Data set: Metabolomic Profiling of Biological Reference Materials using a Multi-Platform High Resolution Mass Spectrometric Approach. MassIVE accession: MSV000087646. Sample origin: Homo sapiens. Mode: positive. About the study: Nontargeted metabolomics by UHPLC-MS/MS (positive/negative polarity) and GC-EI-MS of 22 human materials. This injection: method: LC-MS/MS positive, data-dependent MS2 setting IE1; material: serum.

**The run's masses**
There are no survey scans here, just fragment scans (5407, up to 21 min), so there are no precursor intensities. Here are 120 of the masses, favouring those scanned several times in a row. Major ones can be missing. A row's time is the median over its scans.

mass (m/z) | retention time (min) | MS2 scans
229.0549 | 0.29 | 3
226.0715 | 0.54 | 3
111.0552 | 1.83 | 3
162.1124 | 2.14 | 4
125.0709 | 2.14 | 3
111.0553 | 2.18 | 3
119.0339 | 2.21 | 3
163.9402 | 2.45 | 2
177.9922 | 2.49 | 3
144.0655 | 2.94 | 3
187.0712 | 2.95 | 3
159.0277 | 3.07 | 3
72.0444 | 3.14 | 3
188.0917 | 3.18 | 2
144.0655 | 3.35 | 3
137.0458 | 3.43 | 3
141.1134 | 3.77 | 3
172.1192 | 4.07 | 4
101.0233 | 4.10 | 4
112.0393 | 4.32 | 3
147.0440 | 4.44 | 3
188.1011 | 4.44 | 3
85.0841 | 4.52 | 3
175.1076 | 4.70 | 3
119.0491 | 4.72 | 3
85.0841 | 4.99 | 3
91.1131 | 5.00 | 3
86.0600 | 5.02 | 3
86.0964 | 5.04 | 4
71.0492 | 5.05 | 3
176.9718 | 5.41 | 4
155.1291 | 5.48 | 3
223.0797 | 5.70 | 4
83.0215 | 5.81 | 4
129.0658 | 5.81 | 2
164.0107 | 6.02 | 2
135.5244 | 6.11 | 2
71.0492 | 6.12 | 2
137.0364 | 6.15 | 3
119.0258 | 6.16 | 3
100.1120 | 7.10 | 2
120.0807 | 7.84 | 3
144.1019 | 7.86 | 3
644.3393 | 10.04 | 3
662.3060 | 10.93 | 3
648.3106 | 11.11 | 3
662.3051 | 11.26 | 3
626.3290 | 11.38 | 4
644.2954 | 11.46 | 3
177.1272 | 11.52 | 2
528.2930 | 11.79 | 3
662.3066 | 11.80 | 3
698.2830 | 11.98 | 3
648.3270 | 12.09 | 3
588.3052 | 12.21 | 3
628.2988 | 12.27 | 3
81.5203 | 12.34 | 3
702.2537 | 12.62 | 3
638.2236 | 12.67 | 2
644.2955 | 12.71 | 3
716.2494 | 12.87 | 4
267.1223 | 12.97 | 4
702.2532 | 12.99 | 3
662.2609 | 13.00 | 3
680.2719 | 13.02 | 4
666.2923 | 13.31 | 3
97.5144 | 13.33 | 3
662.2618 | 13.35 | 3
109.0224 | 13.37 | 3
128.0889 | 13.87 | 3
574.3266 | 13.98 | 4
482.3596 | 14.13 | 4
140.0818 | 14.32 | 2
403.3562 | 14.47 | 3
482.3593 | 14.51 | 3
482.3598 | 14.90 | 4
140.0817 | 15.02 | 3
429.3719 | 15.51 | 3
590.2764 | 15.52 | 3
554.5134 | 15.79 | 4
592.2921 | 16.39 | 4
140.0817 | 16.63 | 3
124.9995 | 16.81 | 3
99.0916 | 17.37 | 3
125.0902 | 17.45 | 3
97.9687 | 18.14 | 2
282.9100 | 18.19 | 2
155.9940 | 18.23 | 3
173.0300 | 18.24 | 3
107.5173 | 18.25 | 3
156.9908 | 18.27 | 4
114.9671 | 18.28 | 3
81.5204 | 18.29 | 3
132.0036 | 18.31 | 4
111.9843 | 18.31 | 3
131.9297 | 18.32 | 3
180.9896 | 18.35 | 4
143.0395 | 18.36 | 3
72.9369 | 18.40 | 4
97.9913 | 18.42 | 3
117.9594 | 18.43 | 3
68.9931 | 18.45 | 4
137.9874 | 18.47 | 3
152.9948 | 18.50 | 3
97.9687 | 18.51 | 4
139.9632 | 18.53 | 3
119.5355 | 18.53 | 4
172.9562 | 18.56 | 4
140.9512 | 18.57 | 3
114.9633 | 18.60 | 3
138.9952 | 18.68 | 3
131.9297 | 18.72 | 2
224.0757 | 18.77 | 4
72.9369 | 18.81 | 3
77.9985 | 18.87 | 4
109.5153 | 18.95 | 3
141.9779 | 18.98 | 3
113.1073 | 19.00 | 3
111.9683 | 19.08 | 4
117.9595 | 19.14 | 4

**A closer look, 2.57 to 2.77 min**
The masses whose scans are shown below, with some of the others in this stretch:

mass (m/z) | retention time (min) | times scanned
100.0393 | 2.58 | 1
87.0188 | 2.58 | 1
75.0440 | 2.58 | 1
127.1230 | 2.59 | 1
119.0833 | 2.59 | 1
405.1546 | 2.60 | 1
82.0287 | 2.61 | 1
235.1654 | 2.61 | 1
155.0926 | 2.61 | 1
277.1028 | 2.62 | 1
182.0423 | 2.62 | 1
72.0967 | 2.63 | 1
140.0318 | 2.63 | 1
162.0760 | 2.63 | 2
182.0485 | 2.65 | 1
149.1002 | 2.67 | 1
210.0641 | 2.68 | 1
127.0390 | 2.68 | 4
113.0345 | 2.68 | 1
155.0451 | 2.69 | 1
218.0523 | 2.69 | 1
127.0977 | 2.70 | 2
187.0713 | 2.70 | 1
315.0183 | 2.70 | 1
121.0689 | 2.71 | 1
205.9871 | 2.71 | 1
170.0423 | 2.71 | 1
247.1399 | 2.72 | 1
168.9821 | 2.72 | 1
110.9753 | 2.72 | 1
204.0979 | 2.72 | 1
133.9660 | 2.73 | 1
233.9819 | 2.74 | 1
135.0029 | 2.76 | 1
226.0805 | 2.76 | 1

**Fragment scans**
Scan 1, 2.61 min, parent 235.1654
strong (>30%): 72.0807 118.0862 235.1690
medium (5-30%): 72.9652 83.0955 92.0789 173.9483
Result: Possibly a dimer of the ion at 118.0862. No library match. Candidate ion formulas, none certain: C10H23N2O4+, score 0.10. Fragments with one fitting formula: 118.0862 C5H12NO2+, 72.0807 C4H10N+.

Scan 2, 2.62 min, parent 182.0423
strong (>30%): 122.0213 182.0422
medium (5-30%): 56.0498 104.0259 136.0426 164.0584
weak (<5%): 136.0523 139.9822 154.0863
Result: Best ion formula, uncertain: C6H9NNaO4+. Another ion of the same compound would help confirm this. Estimated probability 0.83.
Peak formulas, by exact mass:
182.0422: C6H9NNaO4+ (precursor)
122.0213: C4H5NNaO2+ loss of C2H4O2
56.0498: C3H6N+

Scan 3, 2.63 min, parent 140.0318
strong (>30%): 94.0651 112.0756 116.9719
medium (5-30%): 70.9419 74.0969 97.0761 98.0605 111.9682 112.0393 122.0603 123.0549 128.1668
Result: The ion is C4H7NNaO3+. Another ion of the same compound would help confirm this.

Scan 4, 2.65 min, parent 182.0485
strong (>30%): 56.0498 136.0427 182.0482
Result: Likely methionine sulfone, CS(=O)(=O)CCC(N)C(=O)O or a close isomer (C5H11NO4S, [M+H]+). Estimated probability 0.72. Class: Carboxylic acids and derivatives.
Candidates for C5H11NO4S [M+H]+, with the chance of each:
methionine sulfone, CS(=O)(=O)CCC(N)C(=O)O 43%
none of these 57%
Peak formulas, by exact mass:
182.0482: C5H12NO4S+ (precursor)
136.0427: C4H10NO2S+ loss of CH2O2
56.0498: C3H6N+

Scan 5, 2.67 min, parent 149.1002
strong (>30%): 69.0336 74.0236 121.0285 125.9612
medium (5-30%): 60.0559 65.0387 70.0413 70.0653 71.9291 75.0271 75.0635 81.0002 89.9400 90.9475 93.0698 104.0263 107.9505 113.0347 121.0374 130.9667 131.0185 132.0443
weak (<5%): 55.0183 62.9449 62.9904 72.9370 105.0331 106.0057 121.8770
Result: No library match. No formula scored well.

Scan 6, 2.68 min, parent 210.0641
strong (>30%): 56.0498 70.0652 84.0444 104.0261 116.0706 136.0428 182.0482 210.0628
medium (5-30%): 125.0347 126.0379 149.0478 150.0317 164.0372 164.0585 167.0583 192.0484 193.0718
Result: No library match. No formula scored well. Neutral losses: HNCO to 167.0583, CH2O2 to 164.0585. Fragments with one fitting formula: 125.0347 C5H5N2O2+, 116.0706 C5H10NO2+, 84.0444 C4H6NO+, 70.0652 C4H8N+, 56.0498 C3H6N+. Commonly read as 84.0444 (glutamate or glutamine fragment), 70.0652 (proline immonium), though other structures fit.

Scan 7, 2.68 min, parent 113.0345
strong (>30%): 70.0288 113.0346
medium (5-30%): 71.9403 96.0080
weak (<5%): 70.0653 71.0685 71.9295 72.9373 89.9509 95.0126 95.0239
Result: [M+H]+ of C4H4N2O2; best candidate, uncertain: Uracil, O=c1cc[nH]c(=O)[nH]1. Estimated probability 0.62.
Candidates for C4H4N2O2 [M+H]+, with the chance of each:
Uracil, O=c1cc[nH]c(=O)[nH]1 62%
none of these 38%
Peak formulas, by exact mass:
113.0346: C4H5N2O2+ (precursor)
96.0080: C4H2NO2+ loss of NH3
95.0239: C4H3N2O+ loss of H2O
70.0288: C3H4NO+ loss of HNCO

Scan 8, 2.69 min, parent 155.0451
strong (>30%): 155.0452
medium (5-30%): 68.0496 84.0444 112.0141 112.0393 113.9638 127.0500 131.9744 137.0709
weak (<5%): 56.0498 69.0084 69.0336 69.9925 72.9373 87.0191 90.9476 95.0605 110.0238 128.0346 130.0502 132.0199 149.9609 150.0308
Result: Likely formula C6H6N2O3 ([M+H]+, ion C6H7N2O3+). Estimated probability 0.71.
Candidates for C6H6N2O3 [M+H]+, with the chance of each:
2-(2,4-dioxo-1H-pyrimidin-5-yl)acetaldehyde, O=CCc1c[nH]c(=O)[nH]c1=O 11%
none of these 89%
Peak formulas, by exact mass:
155.0452: C6H7N2O3+ (precursor)
128.0346: C5H6NO3+ loss of HCN
127.0500: C5H7N2O2+ loss of CO
112.0393: C5H6NO2+ loss of HNCO
110.0238: C5H4NO2+ loss of CH3NO
87.0191: C2H3N2O2+ loss of C4H4O
84.0444: C4H6NO+ loss of C2HNO2
69.9925: C2NO2+ loss of C4H7NO
69.0336: C4H5O+ loss of C2H2N2O2
69.0084: C2HN2O+ loss of C4H6O2
68.0496: C4H6N+ loss of C2HNO3
56.0498: C3H6N+ loss of C3HNO3

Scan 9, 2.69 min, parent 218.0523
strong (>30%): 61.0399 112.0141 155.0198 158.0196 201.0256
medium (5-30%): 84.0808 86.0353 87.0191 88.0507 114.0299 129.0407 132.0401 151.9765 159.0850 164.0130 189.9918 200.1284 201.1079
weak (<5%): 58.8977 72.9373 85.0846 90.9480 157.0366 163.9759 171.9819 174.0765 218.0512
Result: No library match. No formula scored well. Neutral losses: NH3 to 201.0256.

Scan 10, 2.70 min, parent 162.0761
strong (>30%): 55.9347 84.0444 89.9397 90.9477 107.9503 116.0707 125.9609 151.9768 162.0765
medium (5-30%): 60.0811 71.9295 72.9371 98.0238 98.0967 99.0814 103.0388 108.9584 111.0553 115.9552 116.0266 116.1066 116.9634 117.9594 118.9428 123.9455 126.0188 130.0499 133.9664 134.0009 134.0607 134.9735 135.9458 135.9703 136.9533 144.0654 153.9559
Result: Likely formula C6H11NO4 ([M+H]+, ion C6H12NO4+). Some main peaks are unassigned, so the spectrum may be mixed.

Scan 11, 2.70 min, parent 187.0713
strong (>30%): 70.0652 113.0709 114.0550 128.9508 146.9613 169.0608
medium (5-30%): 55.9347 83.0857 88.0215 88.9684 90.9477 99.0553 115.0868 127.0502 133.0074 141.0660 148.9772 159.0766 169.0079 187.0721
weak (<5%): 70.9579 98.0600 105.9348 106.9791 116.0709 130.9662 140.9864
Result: Likely formula C7H10N2O4 ([M+H]+, ion C7H11N2O4+). Estimated probability 0.75.
Candidates for C7H10N2O4 [M+H]+, with the chance of each:
aspartyl-alanyl-diketopiperazine, CC1NC(=O)C(CC(=O)O)NC1=O 18%
none of these 82%
Peak formulas, by exact mass:
187.0721: C7H11N2O4+ (precursor)
169.0608: C7H9N2O3+ loss of H2O
159.0766: C6H11N2O3+ loss of CO
141.0660: C6H9N2O2+ loss of CH2O2
127.0502: C5H7N2O2+ loss of C2H4O2
115.0868: C5H11N2O+ loss of C2O3
114.0550: C5H8NO2+ loss of C2H3NO2
113.0709: C5H9N2O+ loss of C2H2O3
99.0553: C4H7N2O+ loss of C3H4O3
98.0600: C5H8NO+ loss of C2H3NO3
83.0857: C6H11+
70.0652: C4H8N+

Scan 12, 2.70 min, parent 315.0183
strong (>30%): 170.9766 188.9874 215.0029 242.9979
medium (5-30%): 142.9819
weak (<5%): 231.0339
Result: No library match. Candidate ion formulas, none certain: C14H13Cl2O4+, score 0.15.

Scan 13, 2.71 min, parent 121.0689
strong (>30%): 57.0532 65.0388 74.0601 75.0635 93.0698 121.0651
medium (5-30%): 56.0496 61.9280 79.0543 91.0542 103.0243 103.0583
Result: The ion is C4H10NO3+. The selected precursor is its M+1 isotope peak.

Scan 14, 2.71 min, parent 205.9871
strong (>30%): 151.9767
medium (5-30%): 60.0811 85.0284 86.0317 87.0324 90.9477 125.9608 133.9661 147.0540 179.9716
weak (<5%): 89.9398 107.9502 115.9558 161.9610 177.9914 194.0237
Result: Likely inorganic or metal-containing ion. Estimated probability 0.80.

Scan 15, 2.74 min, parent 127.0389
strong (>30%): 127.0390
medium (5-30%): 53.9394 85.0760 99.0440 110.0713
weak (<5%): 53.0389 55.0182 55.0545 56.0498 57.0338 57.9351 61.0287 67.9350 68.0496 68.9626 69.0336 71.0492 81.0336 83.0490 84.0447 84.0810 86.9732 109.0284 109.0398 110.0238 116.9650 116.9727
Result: The ion is C6H7O3+.

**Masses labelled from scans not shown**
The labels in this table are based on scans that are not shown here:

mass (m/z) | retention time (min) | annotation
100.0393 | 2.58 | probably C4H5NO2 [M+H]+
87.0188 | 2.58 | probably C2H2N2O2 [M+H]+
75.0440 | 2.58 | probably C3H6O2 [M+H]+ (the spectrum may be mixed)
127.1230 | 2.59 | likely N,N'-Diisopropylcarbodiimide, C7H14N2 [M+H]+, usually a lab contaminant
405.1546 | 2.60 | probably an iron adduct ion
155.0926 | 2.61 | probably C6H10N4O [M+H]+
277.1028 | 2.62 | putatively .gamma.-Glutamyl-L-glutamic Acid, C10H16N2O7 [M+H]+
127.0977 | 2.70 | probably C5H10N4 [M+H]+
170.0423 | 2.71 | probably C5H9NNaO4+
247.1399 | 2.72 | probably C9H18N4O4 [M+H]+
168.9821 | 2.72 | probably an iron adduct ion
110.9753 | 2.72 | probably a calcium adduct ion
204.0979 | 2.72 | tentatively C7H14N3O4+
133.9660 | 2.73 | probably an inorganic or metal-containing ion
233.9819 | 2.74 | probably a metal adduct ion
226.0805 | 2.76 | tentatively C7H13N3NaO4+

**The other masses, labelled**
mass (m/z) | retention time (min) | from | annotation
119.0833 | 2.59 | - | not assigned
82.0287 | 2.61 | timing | probably [M+H-H2O]+ of the molecule that gives 100.0393 (C4H5NO2)
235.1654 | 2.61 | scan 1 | not assigned
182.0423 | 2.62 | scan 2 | tentatively C6H9NNaO4+
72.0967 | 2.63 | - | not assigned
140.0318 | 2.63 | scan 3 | probably C4H7NNaO3+
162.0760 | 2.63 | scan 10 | probably C6H11NO4 [M+H]+ (the spectrum may be mixed)
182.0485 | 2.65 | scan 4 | likely methionine sulfone or an isomer, C5H11NO4S [M+H]+
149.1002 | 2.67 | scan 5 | not assigned
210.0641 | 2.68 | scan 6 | not assigned
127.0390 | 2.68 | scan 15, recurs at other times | probably C6H7O3+ (perhaps background, or a peak's tail)
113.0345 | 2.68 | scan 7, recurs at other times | tentatively Uracil, C4H4N2O2 [M+H]+ (perhaps background, or a peak's tail)
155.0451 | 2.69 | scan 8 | probably C6H6N2O3 [M+H]+
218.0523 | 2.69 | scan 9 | not assigned
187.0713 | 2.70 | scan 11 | probably C7H10N2O4 [M+H]+
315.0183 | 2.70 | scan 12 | not assigned
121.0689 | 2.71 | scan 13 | perhaps an isotope peak of C4H10NO3+
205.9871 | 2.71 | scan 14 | probably an inorganic or metal-containing ion
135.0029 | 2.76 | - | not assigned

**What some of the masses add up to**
- At 2.58 min, 2 masses probably come from one molecule, C4H5NO2: 100.0393 [M+H]+ and 82.0287 [M+H-H2O]+.